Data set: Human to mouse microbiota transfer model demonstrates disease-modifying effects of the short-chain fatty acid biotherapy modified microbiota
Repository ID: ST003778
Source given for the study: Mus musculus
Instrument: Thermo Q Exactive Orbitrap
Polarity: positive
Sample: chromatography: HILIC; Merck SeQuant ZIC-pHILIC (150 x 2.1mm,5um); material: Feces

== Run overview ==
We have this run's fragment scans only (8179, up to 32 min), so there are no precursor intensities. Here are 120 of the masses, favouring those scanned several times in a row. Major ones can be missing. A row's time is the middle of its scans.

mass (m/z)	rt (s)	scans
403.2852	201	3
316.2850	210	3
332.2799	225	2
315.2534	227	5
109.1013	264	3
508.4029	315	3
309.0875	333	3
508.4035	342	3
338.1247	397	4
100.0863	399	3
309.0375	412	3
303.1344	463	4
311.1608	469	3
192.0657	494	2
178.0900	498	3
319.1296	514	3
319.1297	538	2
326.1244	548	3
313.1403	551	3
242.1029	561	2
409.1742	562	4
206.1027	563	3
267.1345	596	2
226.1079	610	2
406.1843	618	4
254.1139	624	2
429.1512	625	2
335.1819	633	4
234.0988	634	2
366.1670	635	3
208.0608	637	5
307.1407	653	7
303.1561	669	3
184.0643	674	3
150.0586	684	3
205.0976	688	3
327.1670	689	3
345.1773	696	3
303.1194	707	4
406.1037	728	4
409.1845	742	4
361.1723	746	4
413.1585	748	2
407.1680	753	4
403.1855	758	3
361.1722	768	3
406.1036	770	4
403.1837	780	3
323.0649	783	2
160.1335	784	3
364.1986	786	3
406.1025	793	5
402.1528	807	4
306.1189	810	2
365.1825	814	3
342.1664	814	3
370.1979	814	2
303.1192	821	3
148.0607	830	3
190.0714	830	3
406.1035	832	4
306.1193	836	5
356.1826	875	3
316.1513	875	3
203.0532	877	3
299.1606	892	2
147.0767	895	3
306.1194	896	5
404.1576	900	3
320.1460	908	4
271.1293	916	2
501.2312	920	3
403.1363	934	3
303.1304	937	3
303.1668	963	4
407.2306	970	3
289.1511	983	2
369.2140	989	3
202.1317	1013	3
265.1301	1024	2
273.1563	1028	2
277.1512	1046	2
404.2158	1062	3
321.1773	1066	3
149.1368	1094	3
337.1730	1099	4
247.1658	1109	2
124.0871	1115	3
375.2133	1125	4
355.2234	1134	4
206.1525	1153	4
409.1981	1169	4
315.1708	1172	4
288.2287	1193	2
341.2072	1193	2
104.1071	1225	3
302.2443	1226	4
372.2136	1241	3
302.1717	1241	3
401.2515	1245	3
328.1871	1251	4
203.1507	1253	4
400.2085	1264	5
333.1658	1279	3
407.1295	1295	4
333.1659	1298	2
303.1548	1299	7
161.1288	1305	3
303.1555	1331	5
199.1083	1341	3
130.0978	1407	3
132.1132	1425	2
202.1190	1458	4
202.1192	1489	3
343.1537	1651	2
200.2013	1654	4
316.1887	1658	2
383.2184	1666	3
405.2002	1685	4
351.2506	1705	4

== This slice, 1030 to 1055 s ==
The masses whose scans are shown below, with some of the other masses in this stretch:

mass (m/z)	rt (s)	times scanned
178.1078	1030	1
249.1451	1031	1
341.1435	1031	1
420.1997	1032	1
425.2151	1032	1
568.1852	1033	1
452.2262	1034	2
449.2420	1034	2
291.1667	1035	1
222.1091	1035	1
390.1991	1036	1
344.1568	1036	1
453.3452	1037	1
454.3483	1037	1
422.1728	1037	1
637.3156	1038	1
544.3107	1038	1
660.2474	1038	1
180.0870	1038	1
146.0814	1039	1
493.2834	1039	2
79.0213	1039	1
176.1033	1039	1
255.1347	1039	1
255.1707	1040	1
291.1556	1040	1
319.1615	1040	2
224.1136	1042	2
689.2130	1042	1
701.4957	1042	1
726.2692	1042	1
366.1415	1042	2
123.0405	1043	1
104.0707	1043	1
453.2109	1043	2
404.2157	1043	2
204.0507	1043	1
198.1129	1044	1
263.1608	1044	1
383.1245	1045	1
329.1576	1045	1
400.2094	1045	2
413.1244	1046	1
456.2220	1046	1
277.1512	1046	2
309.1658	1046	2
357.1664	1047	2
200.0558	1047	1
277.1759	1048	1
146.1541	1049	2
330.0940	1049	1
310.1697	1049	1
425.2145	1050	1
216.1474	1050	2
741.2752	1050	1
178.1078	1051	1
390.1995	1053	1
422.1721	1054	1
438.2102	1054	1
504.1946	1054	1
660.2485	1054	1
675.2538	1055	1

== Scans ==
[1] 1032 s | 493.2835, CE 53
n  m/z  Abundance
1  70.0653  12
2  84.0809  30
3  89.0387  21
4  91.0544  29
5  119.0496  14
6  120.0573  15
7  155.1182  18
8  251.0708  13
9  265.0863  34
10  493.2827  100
Ion C28H37N4O4+, likely [M+H]+ of C28H36N4O4; structure open. Confidence 0.95.
Fragment ions:
- 493.2827 C28H37N4O4+ precursor
- 265.0863 C17H13O3+
- 251.0708 C16H11O3+
- 155.1182 C8H15N2O+
- 120.0573 C8H8O+•
- 119.0496 C8H7O+
- 91.0544 C7H7+
- 89.0387 C7H5+
- 84.0809 C5H10N+
- 70.0653 C4H8N+
Chance of each structure for C28H36N4O4 [M+H]+:
- O=C1C2c3cc(ccc3OC2c2ccc(O)cc2)C2CC(O)=NCCCN1CCCCNCCCN2, p=0.10
- O=C1CC2NCCCNCCCCN(CCCN1)C(=O)C=Cc1ccc(O)c(c1)Oc1ccc2cc1, p=0.04
- other, p=0.86

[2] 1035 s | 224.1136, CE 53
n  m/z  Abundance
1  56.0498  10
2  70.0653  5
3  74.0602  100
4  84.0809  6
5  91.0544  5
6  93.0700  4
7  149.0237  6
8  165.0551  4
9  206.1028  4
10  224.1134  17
The ion is best explained as C8H18NO6+.
Fragment ions:
- 224.1134 C8H18NO6+ precursor
- 206.1028 C8H16NO5+
- 93.0700 C7H9+
- 91.0544 C7H7+
- 84.0809 C5H10N+
- 74.0602 C3H8NO+
- 70.0653 C4H8N+
- 56.0498 C3H6N+

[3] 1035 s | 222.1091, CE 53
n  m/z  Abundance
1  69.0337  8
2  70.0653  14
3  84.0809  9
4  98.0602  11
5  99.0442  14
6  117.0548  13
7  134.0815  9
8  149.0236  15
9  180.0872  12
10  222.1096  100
Small ions: 134.0815 C5H12NO3+, 117.0548 C5H9O3+, 99.0442 C5H7O2+, 98.0602 C5H8NO+, 84.0809 C5H10N+, 70.0653 C4H8N+, 69.0337 C4H5O+. Possible markers: 84.0809 (lysine or pipecolate immonium), 70.0653 (proline immonium). No formula scored well. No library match.

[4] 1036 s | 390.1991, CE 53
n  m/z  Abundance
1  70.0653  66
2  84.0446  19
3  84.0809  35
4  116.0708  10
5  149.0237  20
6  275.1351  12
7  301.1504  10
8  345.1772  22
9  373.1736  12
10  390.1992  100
Ion C15H28N5O7+; neutral C15H27N5O7, RDBE 5; structure open.
Fragment ions:
- 390.1992 C15H28N5O7+ precursor
- 373.1736 C15H25N4O7+
- 345.1772 C14H25N4O6+
- 301.1504 C12H21N4O5+
- 275.1351 C10H19N4O5+
- 149.0237 C8H5O3+
- 116.0708 C5H10NO2+
- 84.0809 C5H10N+
- 84.0446 C4H6NO+
- 70.0653 C4H8N+

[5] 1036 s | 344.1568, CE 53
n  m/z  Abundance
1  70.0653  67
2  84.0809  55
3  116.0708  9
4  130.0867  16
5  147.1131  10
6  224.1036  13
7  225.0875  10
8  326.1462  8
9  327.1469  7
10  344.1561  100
Precursor loses H2O to 326.1462. Formula candidates: C13H22N5O6+, score 0.75; C12H26NO10+, score 0.24. Top candidate: [M+H]+ of C13H21N5O6. Assuming C13H22N5O6+: fragments: 326.1462 C13H20N5O5+, 225.0875 C10H13N2O4+, 224.1036 C10H14N3O3+, 147.1131 C6H15N2O2+, 130.0867 C6H12NO2+, 116.0708 C5H10NO2+, 84.0809 C5H10N+, 70.0653 C4H8N+. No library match.

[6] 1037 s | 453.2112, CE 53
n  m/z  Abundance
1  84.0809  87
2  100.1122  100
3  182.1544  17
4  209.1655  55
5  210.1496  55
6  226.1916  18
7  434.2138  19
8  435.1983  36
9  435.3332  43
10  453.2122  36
Small ions: 100.1122 C6H14N+, 84.0809 C5H10N+. Possible markers: 84.0809 (lysine or pipecolate immonium). No formula scored well. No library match. The spectrum may be mixed.

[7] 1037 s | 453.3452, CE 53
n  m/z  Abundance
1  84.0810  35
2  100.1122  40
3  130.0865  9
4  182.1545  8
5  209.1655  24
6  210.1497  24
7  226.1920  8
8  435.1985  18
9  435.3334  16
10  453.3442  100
Composition C24H45N4O4+; not identified further. Confidence 0.99.
Fragment ions:
- 453.3442 C24H45N4O4+ precursor
- 435.3334 C24H43N4O3+
- 226.1920 C12H24N3O+
- 210.1497 C12H20NO2+
- 209.1655 C12H21N2O+
- 182.1545 C11H20NO+
- 130.0865 C6H12NO2+
- 100.1122 C6H14N+
- 84.0810 C5H10N+

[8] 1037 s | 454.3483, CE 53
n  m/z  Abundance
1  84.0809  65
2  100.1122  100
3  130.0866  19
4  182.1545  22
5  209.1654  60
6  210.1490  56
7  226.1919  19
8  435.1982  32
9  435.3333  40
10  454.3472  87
[M+H]+ of C24H44N4O4; best candidate, uncertain: O=C1CCCCC(=O)NCCCCCCNC(=O)CCCCC(=O)NCCCCCCN1. The selected precursor is its M+1 isotope peak. Confidence 0.58.

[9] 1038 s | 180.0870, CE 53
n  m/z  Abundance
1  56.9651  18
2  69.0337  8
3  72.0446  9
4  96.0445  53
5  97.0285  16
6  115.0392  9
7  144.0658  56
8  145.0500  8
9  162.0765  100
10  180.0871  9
Composition C6H14NO5+; not identified further. Confidence 1.00.
Fragment ions:
- 180.0871 C6H14NO5+ precursor
- 162.0765 C6H12NO4+
- 145.0500 C6H9O4+
- 144.0658 C6H10NO3+
- 115.0392 C5H7O3+
- 97.0285 C5H5O2+
- 96.0445 C5H6NO+
- 72.0446 C3H6NO+
- 69.0337 C4H5O+

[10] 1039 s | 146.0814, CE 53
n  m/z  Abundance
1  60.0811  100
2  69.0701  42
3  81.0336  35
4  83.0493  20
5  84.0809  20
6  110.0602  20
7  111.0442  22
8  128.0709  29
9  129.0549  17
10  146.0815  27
Tentative composition C6H12NO3+. Confidence 0.70. The spectrum may be mixed.
Fragment ions:
- 146.0815 C6H12NO3+ precursor
- 129.0549 C6H9O3+
- 128.0709 C6H10NO2+
- 111.0442 C6H7O2+
- 110.0602 C6H8NO+
- 84.0809 C5H10N+
- 83.0493 C5H7O+
- 81.0336 C5H5O+
- 69.0701 C5H9+
- 60.0811 C3H10N+

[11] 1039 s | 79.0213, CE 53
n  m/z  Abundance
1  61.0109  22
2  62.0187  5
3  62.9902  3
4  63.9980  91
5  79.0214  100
Best structure, with high confidence: Dimethyl sulfoxide, C[S+](C)[O-] (C2H6OS, [M+H]+). Confidence 0.90.
Fragment ions:
- 79.0214 C2H7OS+ precursor
- 61.0109 C2H5S+
Chance of each structure for C2H6OS [M+H]+:
- Dimethyl sulfoxide, C[S+](C)[O-], p=0.90
- other, p=0.10

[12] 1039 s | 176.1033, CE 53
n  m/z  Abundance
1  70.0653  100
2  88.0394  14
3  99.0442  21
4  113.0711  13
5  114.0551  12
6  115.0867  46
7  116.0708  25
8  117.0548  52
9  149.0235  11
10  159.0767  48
Ion C6H14N3O3+, likely [M+H]+ of C6H13N3O3; structure open. Confidence 1.00.
Fragment ions:
- 159.0767 C6H11N2O3+
- 117.0548 C5H9O3+
- 116.0708 C5H10NO2+
- 115.0867 C5H11N2O+
- 114.0551 C5H8NO2+
- 113.0711 C5H9N2O+
- 99.0442 C5H7O2+
- 88.0394 C3H6NO2+
- 70.0653 C4H8N+
Chance of each structure for C6H13N3O3 [M+H]+:
- Citrulline, NC(=O)NCCCC(N)C(=O)O, p=0.46
- 5-amino-2-(carbamoylamino)pentanoic acid, NCCCC(NC(N)=O)C(=O)O, p=0.11
- other, p=0.43

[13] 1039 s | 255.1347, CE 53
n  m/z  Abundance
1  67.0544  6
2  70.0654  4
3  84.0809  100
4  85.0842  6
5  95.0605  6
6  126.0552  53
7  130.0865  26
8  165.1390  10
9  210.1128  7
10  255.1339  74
Ion C12H19N2O4+, likely [M+H]+ of C12H18N2O4; structure open. Confidence 0.71.
Fragment ions:
- 255.1339 C12H19N2O4+ precursor
- 210.1128 C11H16NO3+
- 165.1390 C10H17N2+
- 130.0865 C6H12NO2+
- 126.0552 C6H8NO2+
- 95.0605 C5H7N2+
- 84.0809 C5H10N+
- 70.0654 C4H8N+
- 67.0544 C5H7+
Chance of each structure:
- NC(CCCC[n+]1cc(O)cc(CO)c1)C(=O)O as [M]+, p=0.12
- Pyridosine, Cc1cc(=O)c(O)cn1CCCCC(N)C(=O)O as [M+H]+, p=0.10
- Cc1c(O)c(=O)ccn1CCCCC(N)C(=O)O as [M+H]+, p=0.04
- other, p=0.74

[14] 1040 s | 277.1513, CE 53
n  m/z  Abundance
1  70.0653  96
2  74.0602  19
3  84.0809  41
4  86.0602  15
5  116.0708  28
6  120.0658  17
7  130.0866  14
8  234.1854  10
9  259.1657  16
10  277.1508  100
Ion C10H21N4O5+, likely [M+H]+ of C10H20N4O5; structure open. Confidence 0.82.
Fragment ions:
- 277.1508 C10H21N4O5+ precursor
- 130.0866 C6H12NO2+
- 120.0658 C4H10NO3+
- 116.0708 C5H10NO2+
- 86.0602 C4H8NO+
- 84.0809 C5H10N+
- 74.0602 C3H8NO+
- 70.0653 C4H8N+
Chance of each structure for C10H20N4O5 [M+H]+:
- CC(O)C(NC(=N)NCCCC(N)C(=O)O)C(=O)O (in silico), p=0.19
- other, p=0.81

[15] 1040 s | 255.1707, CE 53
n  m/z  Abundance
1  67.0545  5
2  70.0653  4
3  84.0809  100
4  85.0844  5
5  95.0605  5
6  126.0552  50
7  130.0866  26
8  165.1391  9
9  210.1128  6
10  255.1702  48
Ion C13H23N2O3+, likely [M+H]+ of C13H22N2O3; structure open. Confidence 0.81. The spectrum may be mixed.
Fragment ions:
- 255.1702 C13H23N2O3+ precursor
- 210.1128 C11H16NO3+
- 165.1391 C10H17N2+
- 130.0866 C6H12NO2+
- 126.0552 C6H8NO2+
- 95.0605 C5H7N2+
- 84.0809 C5H10N+
- 67.0545 C5H7+

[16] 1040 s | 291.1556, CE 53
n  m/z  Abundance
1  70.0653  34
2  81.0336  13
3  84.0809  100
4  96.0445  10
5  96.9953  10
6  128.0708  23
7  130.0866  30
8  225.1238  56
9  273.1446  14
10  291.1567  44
Composition C12H23N2O6+; not identified further. Confidence 1.00.
Fragment ions:
- 291.1567 C12H23N2O6+ precursor
- 273.1446 C12H21N2O5+
- 225.1238 C11H17N2O3+
- 130.0866 C6H12NO2+
- 128.0708 C6H10NO2+
- 96.0445 C5H6NO+
- 84.0809 C5H10N+
- 81.0336 C5H5O+
- 70.0653 C4H8N+

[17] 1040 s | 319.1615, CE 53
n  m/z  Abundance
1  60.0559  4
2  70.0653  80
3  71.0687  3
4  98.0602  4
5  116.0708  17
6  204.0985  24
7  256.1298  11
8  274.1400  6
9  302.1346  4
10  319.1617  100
Composition C12H23N4O6+; not identified further. Confidence 0.99.
Fragment ions:
- 319.1617 C12H23N4O6+ precursor
- 302.1346 C12H20N3O6+
- 274.1400 C11H20N3O5+
- 256.1298 C11H18N3O4+
- 204.0985 C7H14N3O4+
- 116.0708 C5H10NO2+
- 98.0602 C5H8NO+
- 70.0653 C4H8N+

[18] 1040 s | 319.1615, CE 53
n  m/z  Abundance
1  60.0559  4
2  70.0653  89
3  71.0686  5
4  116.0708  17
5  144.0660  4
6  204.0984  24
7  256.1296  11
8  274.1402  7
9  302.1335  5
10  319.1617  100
Composition C12H23N4O6+; not identified further. Confidence 0.99.
Fragment ions:
- 319.1617 C12H23N4O6+ precursor
- 274.1402 C11H20N3O5+
- 256.1296 C11H18N3O4+
- 204.0984 C7H14N3O4+
- 144.0660 C6H10NO3+
- 116.0708 C5H10NO2+
- 70.0653 C4H8N+

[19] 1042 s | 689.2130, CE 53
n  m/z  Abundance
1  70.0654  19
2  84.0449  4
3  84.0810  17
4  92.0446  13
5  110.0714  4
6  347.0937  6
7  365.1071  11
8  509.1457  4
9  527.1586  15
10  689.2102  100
Precursor loses C6H10O5 to 527.1586, C12H20O10 to 365.1071. Small ions: 110.0714 C5H8N3+, 84.0810 C5H10N+, 84.0449 C4H6NO+, 70.0654 C4H8N+. Possible markers: 110.0714 (histidine immonium), 84.0810 (lysine or pipecolate immonium), 84.0449 (glutamate or glutamine fragment). Formula candidates: C38H30N6NaO6+, score 0.22. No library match.

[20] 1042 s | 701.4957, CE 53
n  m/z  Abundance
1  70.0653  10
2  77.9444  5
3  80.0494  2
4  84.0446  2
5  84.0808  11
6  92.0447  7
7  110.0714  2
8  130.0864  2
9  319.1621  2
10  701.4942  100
Small ions: 130.0864 C6H12NO2+, 110.0714 C5H8N3+, 84.0808 C5H10N+, 84.0446 C4H6NO+, 80.0494 C5H6N+, 70.0653 C4H8N+. Possible markers: 110.0714 (histidine immonium), 84.0808 (lysine or pipecolate immonium), 84.0446 (glutamate or glutamine fragment). No formula scored well. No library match.

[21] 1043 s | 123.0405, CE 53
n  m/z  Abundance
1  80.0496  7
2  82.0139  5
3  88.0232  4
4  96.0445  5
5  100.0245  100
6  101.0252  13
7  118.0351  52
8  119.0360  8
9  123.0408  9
Likely magnesium adduct ion: MgC4H7N2O+. Confidence 0.90.

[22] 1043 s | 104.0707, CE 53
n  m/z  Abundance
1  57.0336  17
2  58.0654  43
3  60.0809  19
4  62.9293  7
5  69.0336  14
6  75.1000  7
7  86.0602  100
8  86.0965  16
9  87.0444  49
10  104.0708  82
Ion C4H10NO2+, likely [M+H]+ of C4H9NO2; structure open. Confidence 0.86.
Fragment ions:
- 104.0708 C4H10NO2+ precursor
- 87.0444 C4H7O2+
- 86.0602 C4H8NO+
- 69.0336 C4H5O+
- 60.0809 C3H10N+
- 58.0654 C3H8N+
- 57.0336 C3H5O+
Chance of each structure for C4H9NO2 [M+H]+:
- gamma-Aminobutyric acid, NCCCC(=O)O, p=0.34
- other, p=0.66

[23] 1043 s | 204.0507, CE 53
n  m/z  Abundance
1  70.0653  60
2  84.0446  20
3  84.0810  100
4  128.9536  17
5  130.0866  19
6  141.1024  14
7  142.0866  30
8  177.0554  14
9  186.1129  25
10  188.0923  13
Tentative composition C7H10NO6+. Confidence 0.58.
Fragment ions:
- 84.0446 C4H6NO+
- 70.0653 C4H8N+

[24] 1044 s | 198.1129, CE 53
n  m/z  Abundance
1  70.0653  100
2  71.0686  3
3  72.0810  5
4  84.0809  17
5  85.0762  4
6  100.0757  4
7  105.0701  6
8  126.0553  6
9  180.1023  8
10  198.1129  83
Composition C10H16NO3+; not identified further. Confidence 0.99.
Fragment ions:
- 198.1129 C10H16NO3+ precursor
- 180.1023 C10H14NO2+
- 126.0553 C6H8NO2+
- 105.0701 C8H9+
- 100.0757 C5H10NO+
- 84.0809 C5H10N+
- 72.0810 C4H10N+
- 70.0653 C4H8N+

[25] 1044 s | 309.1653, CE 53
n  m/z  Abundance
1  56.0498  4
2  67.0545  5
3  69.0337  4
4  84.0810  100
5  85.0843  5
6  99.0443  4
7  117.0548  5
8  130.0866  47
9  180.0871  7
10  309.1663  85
Ion C12H25N2O7+, likely [M+H]+ of C12H24N2O7; structure open. Confidence 0.95.
Fragment ions:
- 309.1663 C12H25N2O7+ precursor
- 180.0871 C6H14NO5+
- 130.0866 C6H12NO2+
- 117.0548 C5H9O3+
- 99.0443 C5H7O2+
- 84.0810 C5H10N+
- 69.0337 C4H5O+
- 67.0545 C5H7+
- 56.0498 C3H6N+
Chance of each structure for C12H24N2O7 [M+H]+:
- fructosyl-lysine, NC(CCCCNCC(=O)C(O)C(O)C(O)CO)C(=O)O, p=0.27
- NCCCCC(NCC1(O)OC(CO)C(O)C1O)C(=O)O, p=0.07
- NC(CCCCNCC1(O)OCC(O)C(O)C1O)C(=O)O, p=0.05
- NCCCCC(NCC(=O)C(O)C(O)C(O)CO)C(=O)O, p=0.05
- NCCCCC(NCC1(O)OCC(O)C(O)C1O)C(=O)O, p=0.04
- other, p=0.52

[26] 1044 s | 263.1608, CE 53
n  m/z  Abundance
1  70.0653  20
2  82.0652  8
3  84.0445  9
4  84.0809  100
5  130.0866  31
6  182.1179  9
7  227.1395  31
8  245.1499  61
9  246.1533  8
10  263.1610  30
Ion C11H23N2O5+, likely [M+H]+ of C11H22N2O5; structure open. Confidence 0.95.
Fragment ions:
- 263.1610 C11H23N2O5+ precursor
- 245.1499 C11H21N2O4+
- 227.1395 C11H19N2O3+
- 182.1179 C10H16NO2+
- 130.0866 C6H12NO2+
- 84.0809 C5H10N+
- 84.0445 C4H6NO+
- 82.0652 C5H8N+
- 70.0653 C4H8N+

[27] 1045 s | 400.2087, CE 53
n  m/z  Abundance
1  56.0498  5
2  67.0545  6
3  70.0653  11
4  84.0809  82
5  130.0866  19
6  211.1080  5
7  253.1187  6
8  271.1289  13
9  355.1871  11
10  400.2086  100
Formula C18H29N3O7 ([M+H]+), rings plus double bonds: 6. No structure assigned.
Fragment ions:
- 400.2086 C18H30N3O7+ precursor
- 355.1871 C17H27N2O6+
- 271.1289 C12H19N2O5+
- 253.1187 C12H17N2O4+
- 211.1080 C10H15N2O3+
- 130.0866 C6H12NO2+
- 84.0809 C5H10N+
- 70.0653 C4H8N+
- 67.0545 C5H7+
- 56.0498 C3H6N+

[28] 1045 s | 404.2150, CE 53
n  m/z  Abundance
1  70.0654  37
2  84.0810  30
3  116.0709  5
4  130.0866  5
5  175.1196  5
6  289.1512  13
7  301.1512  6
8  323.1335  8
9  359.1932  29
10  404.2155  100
Tentative composition C16H30N5O7+. The call may need more than this one scan. Confidence 0.84.
Fragment ions:
- 404.2155 C16H30N5O7+ precursor
- 359.1932 C15H27N4O6+
- 301.1512 C12H21N4O5+
- 289.1512 C11H21N4O5+
- 175.1196 C6H15N4O2+
- 130.0866 C6H12NO2+
- 116.0709 C5H10NO2+
- 84.0810 C5H10N+
- 70.0654 C4H8N+

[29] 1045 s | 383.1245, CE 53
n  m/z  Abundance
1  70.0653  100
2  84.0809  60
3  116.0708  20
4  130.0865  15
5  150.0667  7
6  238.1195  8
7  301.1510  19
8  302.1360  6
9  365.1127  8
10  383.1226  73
Small ions: 130.0865 C6H12NO2+, 116.0708 C5H10NO2+, 84.0809 C5H10N+, 70.0653 C4H8N+. Possible markers: 84.0809 (lysine or pipecolate immonium), 70.0653 (proline immonium). No formula scored well. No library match.

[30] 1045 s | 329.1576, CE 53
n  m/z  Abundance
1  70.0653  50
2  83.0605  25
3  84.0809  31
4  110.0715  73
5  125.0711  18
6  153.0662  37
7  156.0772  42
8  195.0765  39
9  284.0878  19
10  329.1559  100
Formula candidates: C12H21N6O5+, score 0.71. Top candidate: [M+H]+ of C12H20N6O5. Assuming C12H21N6O5+: assigned product ions: 195.0765 C9H11N2O3+, 156.0772 C6H10N3O2+, 153.0662 C7H9N2O2+, 125.0711 C6H9N2O+, 110.0715 C5H8N3+, 84.0809 C5H10N+, 83.0605 C4H7N2+, 70.0653 C4H8N+. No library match.

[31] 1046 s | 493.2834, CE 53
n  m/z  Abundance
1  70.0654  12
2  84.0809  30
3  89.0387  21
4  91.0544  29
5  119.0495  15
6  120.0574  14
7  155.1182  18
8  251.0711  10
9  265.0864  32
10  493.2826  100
Ion C28H37N4O4+, likely [M+H]+ of C28H36N4O4; structure open. Confidence 0.94.
Fragment ions:
- 493.2826 C28H37N4O4+ precursor
- 265.0864 C17H13O3+
- 251.0711 C16H11O3+
- 155.1182 C8H15N2O+
- 120.0574 C8H8O+•
- 119.0495 C8H7O+
- 91.0544 C7H7+
- 89.0387 C7H5+
- 84.0809 C5H10N+
- 70.0654 C4H8N+
Chance of each structure for C28H36N4O4 [M+H]+:
- O=C1C2c3cc(ccc3OC2c2ccc(O)cc2)C2CC(O)=NCCCN1CCCCNCCCN2, p=0.10
- O=C1CC2NCCCNCCCCN(CCCN1)C(=O)C=Cc1ccc(O)c(c1)Oc1ccc2cc1, p=0.04
- other, p=0.86

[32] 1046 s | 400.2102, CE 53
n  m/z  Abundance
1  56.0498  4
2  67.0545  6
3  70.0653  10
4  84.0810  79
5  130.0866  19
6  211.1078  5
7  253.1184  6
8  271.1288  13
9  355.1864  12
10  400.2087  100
Small ions: 130.0866 C6H12NO2+, 84.0810 C5H10N+, 70.0653 C4H8N+, 67.0545 C5H7+, 56.0498 C3H6N+. Possible markers: 84.0810 (lysine or pipecolate immonium). No formula scored well. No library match.

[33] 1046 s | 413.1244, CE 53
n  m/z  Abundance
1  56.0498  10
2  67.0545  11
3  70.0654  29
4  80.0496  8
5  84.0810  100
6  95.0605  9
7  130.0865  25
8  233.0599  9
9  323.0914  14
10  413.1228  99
Small ions: 130.0865 C6H12NO2+, 95.0605 C5H7N2+, 84.0810 C5H10N+, 80.0496 C5H6N+, 70.0654 C4H8N+, 67.0545 C5H7+, 56.0498 C3H6N+. Possible markers: 84.0810 (lysine or pipecolate immonium), 70.0654 (proline immonium). Formula candidates: C23H17N4O4+, score 0.24. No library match.

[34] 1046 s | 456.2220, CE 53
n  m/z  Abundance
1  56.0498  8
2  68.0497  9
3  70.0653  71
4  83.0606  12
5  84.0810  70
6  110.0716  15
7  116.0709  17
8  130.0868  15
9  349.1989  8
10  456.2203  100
Small ions: 130.0868 C6H12NO2+, 116.0709 C5H10NO2+, 110.0716 C5H8N3+, 84.0810 C5H10N+, 83.0606 C4H7N2+, 70.0653 C4H8N+, 68.0497 C4H6N+, 56.0498 C3H6N+. Possible markers: 110.0716 (histidine immonium), 84.0810 (lysine or pipecolate immonium), 70.0653 (proline immonium). No formula scored well. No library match.

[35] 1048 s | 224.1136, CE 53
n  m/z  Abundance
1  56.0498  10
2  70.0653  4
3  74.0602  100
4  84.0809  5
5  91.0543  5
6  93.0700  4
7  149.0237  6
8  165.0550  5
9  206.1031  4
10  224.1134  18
Ion C8H18NO6+; neutral C8H17NO6, RDBE 1; structure open.
Fragment ions:
- 224.1134 C8H18NO6+ precursor
- 93.0700 C7H9+
- 91.0543 C7H7+
- 84.0809 C5H10N+
- 74.0602 C3H8NO+
- 70.0653 C4H8N+
- 56.0498 C3H6N+

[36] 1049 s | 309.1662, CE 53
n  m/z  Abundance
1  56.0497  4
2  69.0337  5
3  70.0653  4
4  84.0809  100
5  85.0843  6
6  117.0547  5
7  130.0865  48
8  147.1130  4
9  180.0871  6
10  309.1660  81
Ion C12H25N2O7+, likely [M+H]+ of C12H24N2O7; structure open. Confidence 0.96.
Fragment ions:
- 309.1660 C12H25N2O7+ precursor
- 180.0871 C6H14NO5+
- 147.1130 C6H15N2O2+
- 130.0865 C6H12NO2+
- 117.0547 C5H9O3+
- 84.0809 C5H10N+
- 69.0337 C4H5O+
- 56.0497 C3H6N+
Chance of each structure for C12H24N2O7 [M+H]+:
- fructosyl-lysine, NC(CCCCNCC(=O)C(O)C(O)C(O)CO)C(=O)O, p=0.27
- NCCCCC(NCC1(O)OC(CO)C(O)C1O)C(=O)O, p=0.07
- NC(CCCCNCC1(O)OCC(O)C(O)C1O)C(=O)O, p=0.05
- NCCCCC(NCC(=O)C(O)C(O)C(O)CO)C(=O)O, p=0.05
- NCCCCC(NCC1(O)OCC(O)C(O)C1O)C(=O)O, p=0.04
- other, p=0.52

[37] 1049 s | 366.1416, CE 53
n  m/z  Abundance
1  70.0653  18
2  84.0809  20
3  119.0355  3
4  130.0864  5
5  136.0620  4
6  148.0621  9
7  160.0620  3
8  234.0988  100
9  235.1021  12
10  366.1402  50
Precursor loses C5H8O4 to 234.0988. Small ions: 148.0621 C6H6N5+, 84.0809 C5H10N+, 70.0653 C4H8N+. Possible markers: 84.0809 (lysine or pipecolate immonium), 70.0653 (proline immonium). No formula scored well. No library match. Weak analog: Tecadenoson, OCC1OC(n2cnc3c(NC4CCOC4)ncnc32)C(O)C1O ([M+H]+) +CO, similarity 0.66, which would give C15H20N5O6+.

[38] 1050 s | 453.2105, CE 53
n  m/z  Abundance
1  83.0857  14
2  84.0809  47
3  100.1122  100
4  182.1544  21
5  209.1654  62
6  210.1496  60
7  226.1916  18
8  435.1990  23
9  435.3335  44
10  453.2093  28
Small ions: 100.1122 C6H14N+, 84.0809 C5H10N+, 83.0857 C6H11+. Possible markers: 84.0809 (lysine or pipecolate immonium). No formula scored well. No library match. The spectrum may be mixed.

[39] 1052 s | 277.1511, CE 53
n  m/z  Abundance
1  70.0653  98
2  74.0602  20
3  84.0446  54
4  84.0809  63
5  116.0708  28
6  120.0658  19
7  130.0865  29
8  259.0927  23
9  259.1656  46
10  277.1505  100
Ion C10H21N4O5+, likely [M+H]+ of C10H20N4O5; structure open. Confidence 0.81. The spectrum may be mixed.
Fragment ions:
- 277.1505 C10H21N4O5+ precursor
- 130.0865 C6H12NO2+
- 120.0658 C4H10NO3+
- 116.0708 C5H10NO2+
- 84.0809 C5H10N+
- 84.0446 C4H6NO+
- 74.0602 C3H8NO+
- 70.0653 C4H8N+
Chance of each structure for C10H20N4O5 [M+H]+:
- CC(O)C(NC(=N)NCCCC(N)C(=O)O)C(=O)O (in silico), p=0.19
- other, p=0.81

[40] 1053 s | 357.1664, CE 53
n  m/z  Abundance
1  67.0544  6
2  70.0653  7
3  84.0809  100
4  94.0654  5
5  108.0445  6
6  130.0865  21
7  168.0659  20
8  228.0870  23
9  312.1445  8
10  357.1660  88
Formula candidates: C16H25N2O7+, score 0.72. Top candidate: [M+H]+ of C16H24N2O7. Assuming C16H25N2O7+: peaks explained: 312.1445 C15H22NO6+, 228.0870 C10H14NO5+, 168.0659 C8H10NO3+, 130.0865 C6H12NO2+, 108.0445 C6H6NO+, 94.0654 C6H8N+, 84.0809 C5H10N+, 70.0653 C4H8N+, 67.0544 C5H7+. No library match.

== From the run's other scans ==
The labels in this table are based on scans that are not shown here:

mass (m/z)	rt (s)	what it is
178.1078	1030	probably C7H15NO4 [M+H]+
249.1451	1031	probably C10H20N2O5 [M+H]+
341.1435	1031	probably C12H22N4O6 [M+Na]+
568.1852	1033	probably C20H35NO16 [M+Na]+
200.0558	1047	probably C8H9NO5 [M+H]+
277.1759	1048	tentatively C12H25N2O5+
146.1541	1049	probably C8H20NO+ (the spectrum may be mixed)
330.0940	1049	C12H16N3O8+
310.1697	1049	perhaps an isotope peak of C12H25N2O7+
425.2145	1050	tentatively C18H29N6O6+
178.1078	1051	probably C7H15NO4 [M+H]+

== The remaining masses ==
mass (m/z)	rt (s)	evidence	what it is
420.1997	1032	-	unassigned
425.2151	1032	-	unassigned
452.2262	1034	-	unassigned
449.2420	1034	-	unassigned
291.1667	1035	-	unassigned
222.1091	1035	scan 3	unassigned
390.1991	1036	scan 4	C15H28N5O7+
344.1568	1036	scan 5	unassigned
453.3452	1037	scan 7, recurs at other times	C24H45N4O4+ (perhaps background, or a peak's tail)
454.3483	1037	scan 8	perhaps an isotope peak of C24H45N4O4+
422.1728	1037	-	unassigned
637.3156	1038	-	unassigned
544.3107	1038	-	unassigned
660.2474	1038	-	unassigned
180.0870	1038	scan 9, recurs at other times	C6H14NO5+ (perhaps background, or a peak's tail)
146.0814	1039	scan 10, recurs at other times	tentatively C6H12NO3+ (the spectrum may be mixed) (perhaps background, or a peak's tail)
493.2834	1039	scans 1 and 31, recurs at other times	probably C28H36N4O4 [M+H]+ (perhaps background, or a peak's tail)
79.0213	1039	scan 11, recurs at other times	Dimethyl sulfoxide, C2H6OS [M+H]+, usually a lab contaminant (perhaps background, or a peak's tail)
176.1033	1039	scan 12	probably C6H13N3O3 [M+H]+
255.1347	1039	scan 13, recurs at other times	probably C12H18N2O4 [M+H]+ (perhaps background, or a peak's tail)
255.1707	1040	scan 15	probably C13H22N2O3 [M+H]+ (the spectrum may be mixed)
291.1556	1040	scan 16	C12H23N2O6+
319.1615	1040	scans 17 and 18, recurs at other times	C12H23N4O6+ (perhaps background, or a peak's tail)
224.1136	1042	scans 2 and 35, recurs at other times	C8H18NO6+ (perhaps background, or a peak's tail)
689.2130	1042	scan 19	unassigned
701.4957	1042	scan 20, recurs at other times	unassigned (perhaps background, or a peak's tail)
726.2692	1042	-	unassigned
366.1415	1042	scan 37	unassigned
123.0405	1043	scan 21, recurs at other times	probably a magnesium adduct ion (perhaps background, or a peak's tail)
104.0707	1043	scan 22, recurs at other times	probably C4H9NO2 [M+H]+ (perhaps background, or a peak's tail)
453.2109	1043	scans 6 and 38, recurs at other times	unassigned (perhaps background, or a peak's tail)
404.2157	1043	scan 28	tentatively C16H30N5O7+
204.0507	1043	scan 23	tentatively C7H10NO6+
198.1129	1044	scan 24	C10H16NO3+
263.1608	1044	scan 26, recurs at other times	probably C11H22N2O5 [M+H]+ (perhaps background, or a peak's tail)
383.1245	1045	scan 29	unassigned
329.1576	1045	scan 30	unassigned
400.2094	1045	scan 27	probably C18H29N3O7 [M+H]+
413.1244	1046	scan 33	unassigned
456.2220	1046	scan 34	unassigned
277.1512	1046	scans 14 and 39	probably C10H20N4O5 [M+H]+
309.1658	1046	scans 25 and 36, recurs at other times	probably C12H24N2O7 [M+H]+ (perhaps background, or a peak's tail)
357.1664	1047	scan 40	unassigned
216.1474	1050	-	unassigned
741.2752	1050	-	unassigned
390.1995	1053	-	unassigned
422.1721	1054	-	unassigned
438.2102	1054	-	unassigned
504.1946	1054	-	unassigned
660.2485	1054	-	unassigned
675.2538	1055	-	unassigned